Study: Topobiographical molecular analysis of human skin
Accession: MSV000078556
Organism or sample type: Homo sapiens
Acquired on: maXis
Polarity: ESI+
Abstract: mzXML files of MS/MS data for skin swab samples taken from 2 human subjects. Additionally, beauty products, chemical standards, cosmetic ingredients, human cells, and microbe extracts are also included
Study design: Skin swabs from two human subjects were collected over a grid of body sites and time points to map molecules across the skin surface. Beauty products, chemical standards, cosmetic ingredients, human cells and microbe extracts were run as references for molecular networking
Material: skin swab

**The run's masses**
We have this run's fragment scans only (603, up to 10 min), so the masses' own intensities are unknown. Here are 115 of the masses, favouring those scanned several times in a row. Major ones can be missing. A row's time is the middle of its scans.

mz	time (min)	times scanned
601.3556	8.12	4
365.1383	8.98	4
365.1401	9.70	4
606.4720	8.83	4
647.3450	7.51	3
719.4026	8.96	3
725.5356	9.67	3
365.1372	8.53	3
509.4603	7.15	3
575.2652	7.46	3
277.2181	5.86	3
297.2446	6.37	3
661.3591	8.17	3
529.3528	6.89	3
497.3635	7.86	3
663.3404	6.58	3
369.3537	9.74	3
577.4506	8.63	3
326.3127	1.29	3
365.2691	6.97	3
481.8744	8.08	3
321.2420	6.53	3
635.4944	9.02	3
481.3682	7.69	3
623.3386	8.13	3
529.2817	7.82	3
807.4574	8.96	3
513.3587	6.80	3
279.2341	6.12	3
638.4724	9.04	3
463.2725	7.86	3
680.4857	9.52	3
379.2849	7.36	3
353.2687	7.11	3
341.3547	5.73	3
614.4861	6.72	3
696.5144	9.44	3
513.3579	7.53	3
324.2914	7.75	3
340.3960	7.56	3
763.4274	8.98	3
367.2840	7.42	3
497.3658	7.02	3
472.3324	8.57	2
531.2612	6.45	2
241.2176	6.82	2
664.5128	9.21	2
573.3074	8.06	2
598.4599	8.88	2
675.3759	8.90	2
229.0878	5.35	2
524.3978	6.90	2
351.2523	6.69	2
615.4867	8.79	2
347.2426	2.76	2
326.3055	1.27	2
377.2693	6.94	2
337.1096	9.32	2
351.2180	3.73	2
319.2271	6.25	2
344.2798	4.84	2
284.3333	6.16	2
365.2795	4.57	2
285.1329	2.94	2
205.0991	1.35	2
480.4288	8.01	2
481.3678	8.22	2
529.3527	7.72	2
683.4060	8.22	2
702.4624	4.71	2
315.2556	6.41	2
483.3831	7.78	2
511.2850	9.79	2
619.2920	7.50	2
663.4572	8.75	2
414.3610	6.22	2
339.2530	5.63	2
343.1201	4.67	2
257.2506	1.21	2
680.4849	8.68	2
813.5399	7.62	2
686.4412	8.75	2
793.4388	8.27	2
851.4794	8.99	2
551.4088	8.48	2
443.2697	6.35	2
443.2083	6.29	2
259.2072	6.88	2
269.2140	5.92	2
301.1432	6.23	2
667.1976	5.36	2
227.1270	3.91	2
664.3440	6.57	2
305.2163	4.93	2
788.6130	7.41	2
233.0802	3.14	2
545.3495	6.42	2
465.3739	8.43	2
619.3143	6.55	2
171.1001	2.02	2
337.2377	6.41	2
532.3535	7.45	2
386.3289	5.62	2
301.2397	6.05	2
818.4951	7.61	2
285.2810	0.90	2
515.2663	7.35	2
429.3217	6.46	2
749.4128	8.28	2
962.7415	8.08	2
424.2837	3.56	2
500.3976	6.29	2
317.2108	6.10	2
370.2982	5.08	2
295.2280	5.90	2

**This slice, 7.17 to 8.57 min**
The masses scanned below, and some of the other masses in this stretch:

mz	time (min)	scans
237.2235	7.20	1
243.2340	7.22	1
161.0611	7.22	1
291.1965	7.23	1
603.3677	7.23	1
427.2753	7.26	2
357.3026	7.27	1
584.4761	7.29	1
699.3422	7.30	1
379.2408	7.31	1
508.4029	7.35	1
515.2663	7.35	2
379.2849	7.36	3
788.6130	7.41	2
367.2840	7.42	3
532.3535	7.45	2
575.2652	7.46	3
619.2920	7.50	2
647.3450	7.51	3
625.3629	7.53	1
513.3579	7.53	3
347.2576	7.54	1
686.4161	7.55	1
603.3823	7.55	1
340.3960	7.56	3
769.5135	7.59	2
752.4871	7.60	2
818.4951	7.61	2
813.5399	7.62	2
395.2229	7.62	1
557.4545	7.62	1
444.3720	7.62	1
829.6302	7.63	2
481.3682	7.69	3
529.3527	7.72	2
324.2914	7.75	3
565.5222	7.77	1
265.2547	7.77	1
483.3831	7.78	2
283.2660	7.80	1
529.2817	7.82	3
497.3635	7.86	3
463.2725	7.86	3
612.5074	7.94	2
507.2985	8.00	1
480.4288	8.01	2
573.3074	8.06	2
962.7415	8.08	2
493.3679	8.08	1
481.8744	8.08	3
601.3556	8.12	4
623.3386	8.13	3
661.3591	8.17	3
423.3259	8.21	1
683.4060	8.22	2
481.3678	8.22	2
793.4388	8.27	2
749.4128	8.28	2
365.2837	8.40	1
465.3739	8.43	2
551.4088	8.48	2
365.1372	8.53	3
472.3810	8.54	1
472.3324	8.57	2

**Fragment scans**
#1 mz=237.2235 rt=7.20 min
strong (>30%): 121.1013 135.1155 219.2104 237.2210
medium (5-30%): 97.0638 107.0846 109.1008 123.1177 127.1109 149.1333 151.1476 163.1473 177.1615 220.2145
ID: Composition C16H29O+; not identified further.
Assigned peaks:
97.0638 C6H9O+
107.0846 C8H11+
109.1008 C8H13+
121.1013 C9H13+
123.1177 C9H15+
127.1109 C8H15O+
135.1155 C10H15+
149.1333 C11H17+ loss of C5H12O
151.1476 C11H19+ loss of C5H10O
163.1473 C12H19+ loss of C4H10O
177.1615 C13H21+ loss of C3H8O
219.2104 C16H27+ loss of H2O
237.2210 C16H29O+ precursor

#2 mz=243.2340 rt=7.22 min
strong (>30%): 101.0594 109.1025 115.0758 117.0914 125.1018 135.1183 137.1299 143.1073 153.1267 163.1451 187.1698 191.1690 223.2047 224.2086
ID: Composition C15H31O2+; not identified further. A better scan would help confirm this.

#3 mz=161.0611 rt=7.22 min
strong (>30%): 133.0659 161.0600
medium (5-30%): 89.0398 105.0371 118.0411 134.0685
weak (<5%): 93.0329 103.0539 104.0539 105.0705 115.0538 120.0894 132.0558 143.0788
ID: Tentatively 4-Methoxycinnamic acid, COc1ccc(C=CC(=O)O)cc1 or a related isomer (C10H10O3, [M+H-H2O]+). A better scan would help confirm this.
Assigned peaks:
89.0398 C7H5+ loss of C3H4O2
93.0329 C6H5O+ loss of C4H4O
103.0539 C8H7+ loss of C2H2O2
105.0705 C8H9+ loss of C2O2
115.0538 C9H7+ loss of CH2O2
133.0659 C9H9O+ loss of CO
161.0600 C10H9O2+ precursor

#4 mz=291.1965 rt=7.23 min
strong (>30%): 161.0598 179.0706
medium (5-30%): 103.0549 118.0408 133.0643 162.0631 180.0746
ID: C18H26O3, seen as [M+H]+; assigned to Octinoxate, CCCCC(CC)COC(=O)C=Cc1ccc(OC)cc1. Likely class: Cinnamic acids and derivatives.
Assigned peaks:
103.0549 C8H7+
133.0643 C9H9O+
161.0598 C10H9O2+
179.0706 C10H11O3+
Structure candidates for C18H26O3 [M+H]+, most likely first:
Octinoxate, CCCCC(CC)COC(=O)C=Cc1ccc(OC)cc1, p=99%
something else, p=1%

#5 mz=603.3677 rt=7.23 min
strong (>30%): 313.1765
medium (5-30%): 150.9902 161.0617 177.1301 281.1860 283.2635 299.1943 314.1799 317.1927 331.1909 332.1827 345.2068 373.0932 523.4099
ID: Elutes with scan 4, and the two masses fit one molecule, C18H26O3, as [M+H]+ there and [2M+Na]+ here. That would make the ion C36H52NaO6+.
Assigned peaks:
283.2635 C18H35O2+
299.1943 C18H28NaO2+
331.1909 C20H27O4+
345.2068 C21H29O4+

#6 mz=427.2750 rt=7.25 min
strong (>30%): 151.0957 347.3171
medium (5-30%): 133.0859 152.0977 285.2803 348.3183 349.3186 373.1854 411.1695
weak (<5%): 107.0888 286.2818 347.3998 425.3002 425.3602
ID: [M+H]+ of C20H42O7S; probably 2-[2-(2-tetradecoxyethoxy)ethoxy]ethyl hydrogen sulfate, CCCCCCCCCCCCCCOCCOCCOCCOS(=O)(=O)O or a near isomer.
Assigned peaks:
133.0859 C6H13O3+
151.0957 C6H15O4+
285.2803 C18H37O2+
347.3171 C20H43O4+ loss of SO3

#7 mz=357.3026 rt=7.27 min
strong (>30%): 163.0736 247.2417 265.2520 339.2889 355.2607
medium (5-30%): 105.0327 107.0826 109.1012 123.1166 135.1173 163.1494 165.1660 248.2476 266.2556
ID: Tentative composition C21H41O4+.
Assigned peaks:
105.0327 C7H5O+
109.1012 C8H13+
123.1166 C9H15+
135.1173 C10H15+
247.2417 C18H31+
265.2520 C18H33O+ loss of C3H8O3
339.2889 C21H39O3+ loss of H2O

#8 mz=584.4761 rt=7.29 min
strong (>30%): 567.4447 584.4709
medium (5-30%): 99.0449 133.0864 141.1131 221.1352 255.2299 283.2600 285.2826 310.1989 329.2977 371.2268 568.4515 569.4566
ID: Tentative composition C30H66NO9+. Likely class: Organooxygen compounds. A better scan would help confirm this.
Assigned peaks:
99.0449 C5H7O2+
133.0864 C6H13O3+
221.1352 C10H21O5+
255.2299 C16H31O2+
283.2600 C18H35O2+
310.1989 C17H28NO4+
371.2268 C16H35O9+
567.4447 C30H63O9+ loss of NH3
584.4709 C30H66NO9+ precursor

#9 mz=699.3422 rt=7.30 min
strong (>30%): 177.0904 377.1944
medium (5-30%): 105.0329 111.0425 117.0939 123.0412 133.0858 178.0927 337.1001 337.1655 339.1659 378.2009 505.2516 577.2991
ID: Tentative composition C38H51O12+. This ion alone may not settle the call.
Assigned peaks:
105.0329 C7H5O+
111.0425 C6H7O2+
133.0858 C6H13O3+
177.0904 C11H13O2+
337.1655 C18H25O6+
339.1659 C14H27O9+
377.1944 C21H29O6+
505.2516 C31H37O6+
577.2991 C31H45O10+

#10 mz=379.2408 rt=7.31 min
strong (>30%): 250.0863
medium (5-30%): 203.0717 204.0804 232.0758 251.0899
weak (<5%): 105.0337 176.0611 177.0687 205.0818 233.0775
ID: [M+NH4]+ of C24H27NO2, probably Octocrylene, CCCCC(CC)COC(=O)C(C#N)=C(c1ccccc1)c1ccccc1. Likely class: Benzene and substituted derivatives.
Assigned peaks:
177.0687 C14H9+
204.0804 C15H10N+
250.0863 C16H12NO2+
Structure candidates for C24H27NO2 [M+NH4]+, most likely first:
Octocrylene, CCCCC(CC)COC(=O)C(C#N)=C(c1ccccc1)c1ccccc1, p=78%
octan-2-yl 2-cyano-3,3-diphenylprop-2-enoate, CCCCCCC(C)OC(=O)C(C#N)=C(c1ccccc1)c1ccccc1, p=4%
something else, p=18%

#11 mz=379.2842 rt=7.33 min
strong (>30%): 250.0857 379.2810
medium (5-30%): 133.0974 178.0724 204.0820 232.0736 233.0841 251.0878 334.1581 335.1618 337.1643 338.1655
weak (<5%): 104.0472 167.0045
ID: Composition C21H40NaO4+; not identified further. This ion alone may not settle the call.

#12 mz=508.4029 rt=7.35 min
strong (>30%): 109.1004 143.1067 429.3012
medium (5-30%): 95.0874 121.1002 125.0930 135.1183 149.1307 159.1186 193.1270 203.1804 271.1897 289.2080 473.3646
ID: Tentative composition C30H54NO5+.
Assigned peaks:
109.1004 C8H13+
121.1002 C9H13+
143.1067 C8H15O2+
149.1307 C11H17+
203.1804 C15H23+
271.1897 C15H27O4+
473.3646 C30H49O4+ loss of H2O + NH3
Structure candidates for C30H50O5 [M+NH4]+, most likely first:
Cycloastragenol, CC(C)(O)C1CCC(C)(C2C(O)CC3(C)C4CC(O)C5C(C)(C)C(O)CCC56CC46CCC23C)O1, p=34%
something else, p=66%

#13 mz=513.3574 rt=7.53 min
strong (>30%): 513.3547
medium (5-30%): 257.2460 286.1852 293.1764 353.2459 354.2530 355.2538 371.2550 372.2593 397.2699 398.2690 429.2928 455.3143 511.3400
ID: Tentative composition C32H49O5+. This ion alone may not settle the call.

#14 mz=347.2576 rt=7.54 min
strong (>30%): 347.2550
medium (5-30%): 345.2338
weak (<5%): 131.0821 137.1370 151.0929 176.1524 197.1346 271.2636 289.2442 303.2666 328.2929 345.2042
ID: Tentative composition C20H36NaO3+. This ion alone may not settle the call.

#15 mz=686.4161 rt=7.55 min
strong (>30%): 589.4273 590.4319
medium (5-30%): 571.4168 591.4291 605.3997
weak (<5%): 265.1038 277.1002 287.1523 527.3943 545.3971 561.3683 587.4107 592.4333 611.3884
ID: Tentative composition C30H65NNaO12S+. This ion alone may not settle the call.
Assigned peaks:
589.4273 C30H62NaO9+ loss of H3NO3S

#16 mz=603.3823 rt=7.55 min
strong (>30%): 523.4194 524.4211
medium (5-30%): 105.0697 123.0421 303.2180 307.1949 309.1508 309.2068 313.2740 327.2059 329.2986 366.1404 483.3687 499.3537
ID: Tentative composition C28H59O11S+. This ion alone may not settle the call.

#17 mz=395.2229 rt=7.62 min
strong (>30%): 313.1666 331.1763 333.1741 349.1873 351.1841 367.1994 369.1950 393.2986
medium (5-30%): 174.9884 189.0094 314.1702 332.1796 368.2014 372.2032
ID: Probably not a sample metabolite as such: iron adduct ion, FeC17H38N3O2Na+.

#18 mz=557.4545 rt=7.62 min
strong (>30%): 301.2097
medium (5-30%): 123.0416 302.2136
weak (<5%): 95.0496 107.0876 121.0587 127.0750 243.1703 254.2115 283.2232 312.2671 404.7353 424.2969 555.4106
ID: Tentative composition C31H61N2O6+.
Assigned peaks:
123.0416 C7H7O2+
127.0750 C7H11O2+
301.2097 C15H29N2O4+

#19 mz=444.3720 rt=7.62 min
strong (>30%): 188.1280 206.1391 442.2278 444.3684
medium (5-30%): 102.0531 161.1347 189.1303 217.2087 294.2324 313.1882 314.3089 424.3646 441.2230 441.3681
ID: Tentative composition C25H50NO5+. A better scan would help confirm this.

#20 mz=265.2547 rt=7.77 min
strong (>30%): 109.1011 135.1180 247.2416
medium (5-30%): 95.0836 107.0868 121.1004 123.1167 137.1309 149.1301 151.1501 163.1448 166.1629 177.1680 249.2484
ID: Composition C18H33O+; not identified further.
Assigned peaks:
95.0836 C7H11+
107.0868 C8H11+
109.1011 C8H13+
121.1004 C9H13+
123.1167 C9H15+
135.1180 C10H15+
137.1309 C10H17+
149.1301 C11H17+
247.2416 C18H31+ loss of H2O

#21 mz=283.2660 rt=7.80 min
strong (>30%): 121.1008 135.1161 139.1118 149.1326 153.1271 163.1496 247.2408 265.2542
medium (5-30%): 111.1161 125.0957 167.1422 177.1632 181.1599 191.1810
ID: Tentatively the lipid FA 18:1 (C18H34O2, [M+H]+).
Assigned peaks:
111.1161 C8H15+
121.1008 C9H13+
125.0957 C8H13O+
135.1161 C10H15+
139.1118 C9H15O+
149.1326 C11H17+
153.1271 C10H17O+
167.1422 C11H19O+
247.2408 C18H31+ loss of 2 H2O
265.2542 C18H33O+ loss of H2O

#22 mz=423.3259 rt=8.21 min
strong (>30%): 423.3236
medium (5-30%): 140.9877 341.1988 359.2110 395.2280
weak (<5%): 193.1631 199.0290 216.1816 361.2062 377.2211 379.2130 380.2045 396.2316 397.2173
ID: Tentative composition C27H44NaO2+. This ion alone may not settle the call.

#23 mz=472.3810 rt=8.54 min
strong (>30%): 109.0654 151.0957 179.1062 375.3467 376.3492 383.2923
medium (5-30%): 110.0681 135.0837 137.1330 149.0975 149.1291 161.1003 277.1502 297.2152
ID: Tentative composition C30H50NO3+.
Assigned peaks:
109.0654 C7H9O+
137.1330 C10H17+
179.1062 C11H15O2+
383.2923 C26H39O2+ loss of C4H11NO

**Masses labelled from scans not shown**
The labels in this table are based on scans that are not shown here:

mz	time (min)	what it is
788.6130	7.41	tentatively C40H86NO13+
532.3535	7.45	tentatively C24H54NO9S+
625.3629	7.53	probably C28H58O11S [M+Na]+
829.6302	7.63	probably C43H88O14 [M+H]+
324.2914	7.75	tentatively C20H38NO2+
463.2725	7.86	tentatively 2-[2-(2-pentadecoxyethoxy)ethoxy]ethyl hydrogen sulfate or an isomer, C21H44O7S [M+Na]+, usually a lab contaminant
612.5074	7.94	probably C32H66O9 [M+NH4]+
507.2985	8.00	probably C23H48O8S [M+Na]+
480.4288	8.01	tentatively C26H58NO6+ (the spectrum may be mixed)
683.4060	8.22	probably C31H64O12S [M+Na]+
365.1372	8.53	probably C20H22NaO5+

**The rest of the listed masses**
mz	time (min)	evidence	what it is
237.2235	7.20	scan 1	C16H29O+
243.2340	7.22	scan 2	probably C15H31O2+
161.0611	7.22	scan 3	tentatively 4-Methoxycinnamic acid or an isomer, C10H10O3 [M+H-H2O]+
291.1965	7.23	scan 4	Octinoxate, C18H26O3 [M+H]+, usually a lab contaminant
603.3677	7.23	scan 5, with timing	probably [2M+Na]+ of the molecule that gives 291.1965 (Octinoxate), usually a lab contaminant
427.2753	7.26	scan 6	likely 2-[2-(2-tetradecoxyethoxy)ethoxy]ethyl hydrogen sulfate or an isomer, C20H42O7S [M+H]+, usually a lab contaminant
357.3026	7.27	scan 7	tentatively C21H41O4+
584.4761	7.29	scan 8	tentatively C30H66NO9+
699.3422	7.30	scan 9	tentatively C38H51O12+
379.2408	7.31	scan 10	likely Octocrylene, C24H27NO2 [M+NH4]+, usually a lab contaminant
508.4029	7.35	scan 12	tentatively C30H54NO5+
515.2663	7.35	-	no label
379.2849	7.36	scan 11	probably C21H40NaO4+
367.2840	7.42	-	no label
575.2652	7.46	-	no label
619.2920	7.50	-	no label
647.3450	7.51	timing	probably [M+2Na-H]+ of the molecule that gives 625.3629 (C28H58O11S)
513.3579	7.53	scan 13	tentatively C32H49O5+
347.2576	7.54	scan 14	tentatively C20H36NaO3+
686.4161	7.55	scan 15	tentatively C30H65NNaO12S+
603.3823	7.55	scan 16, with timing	probably [M+H]+ of the molecule that gives 625.3629 (C28H58O11S)
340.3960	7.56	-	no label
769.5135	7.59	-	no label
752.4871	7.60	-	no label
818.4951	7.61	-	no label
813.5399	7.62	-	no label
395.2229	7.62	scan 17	probably an iron adduct ion
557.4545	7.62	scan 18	tentatively C31H61N2O6+
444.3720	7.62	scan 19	tentatively C25H50NO5+
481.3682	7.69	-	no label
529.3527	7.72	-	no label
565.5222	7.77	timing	probably [2M+H]+ of the molecule that gives 283.2660 (tentatively FA 18:1)
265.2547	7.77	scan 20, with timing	probably [M+H-H2O]+ of the molecule that gives 283.2660 (tentatively FA 18:1)
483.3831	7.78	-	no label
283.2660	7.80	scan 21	tentatively FA 18:1, C18H34O2 [M+H]+
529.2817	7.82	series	probably an ethoxylated polymer, in a series 44.026 Da apart in neutral mass
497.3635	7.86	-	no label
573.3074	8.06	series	probably an ethoxylated polymer, in a series 44.026 Da apart in neutral mass
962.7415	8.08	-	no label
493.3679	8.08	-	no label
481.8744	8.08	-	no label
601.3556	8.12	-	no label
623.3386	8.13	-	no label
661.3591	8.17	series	probably an ethoxylated polymer, in a series 44.026 Da apart in neutral mass
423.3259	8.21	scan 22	tentatively C27H44NaO2+
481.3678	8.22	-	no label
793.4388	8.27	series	probably an ethoxylated polymer, in a series 44.026 Da apart in neutral mass
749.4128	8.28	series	probably an ethoxylated polymer, in a series 44.026 Da apart in neutral mass
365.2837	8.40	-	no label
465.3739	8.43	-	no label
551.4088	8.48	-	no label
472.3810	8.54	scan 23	tentatively C30H50NO3+
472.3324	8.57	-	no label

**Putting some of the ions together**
- At 7.23 min, 2 masses probably come from one molecule, Octinoxate (C18H26O3), usually a lab contaminant: 291.1965 [M+H]+ and 603.3677 [2M+Na]+.
- At 7.53 min, 3 masses probably come from one molecule, C28H58O11S: 625.3629 [M+Na]+, 603.3823 [M+H]+ and 647.3450 [M+2Na-H]+.
- At 7.80 min, 3 masses probably come from one molecule, tentatively FA 18:1 (C18H34O2): 283.2660 [M+H]+, 265.2547 [M+H-H2O]+ and 565.5222 [2M+H]+.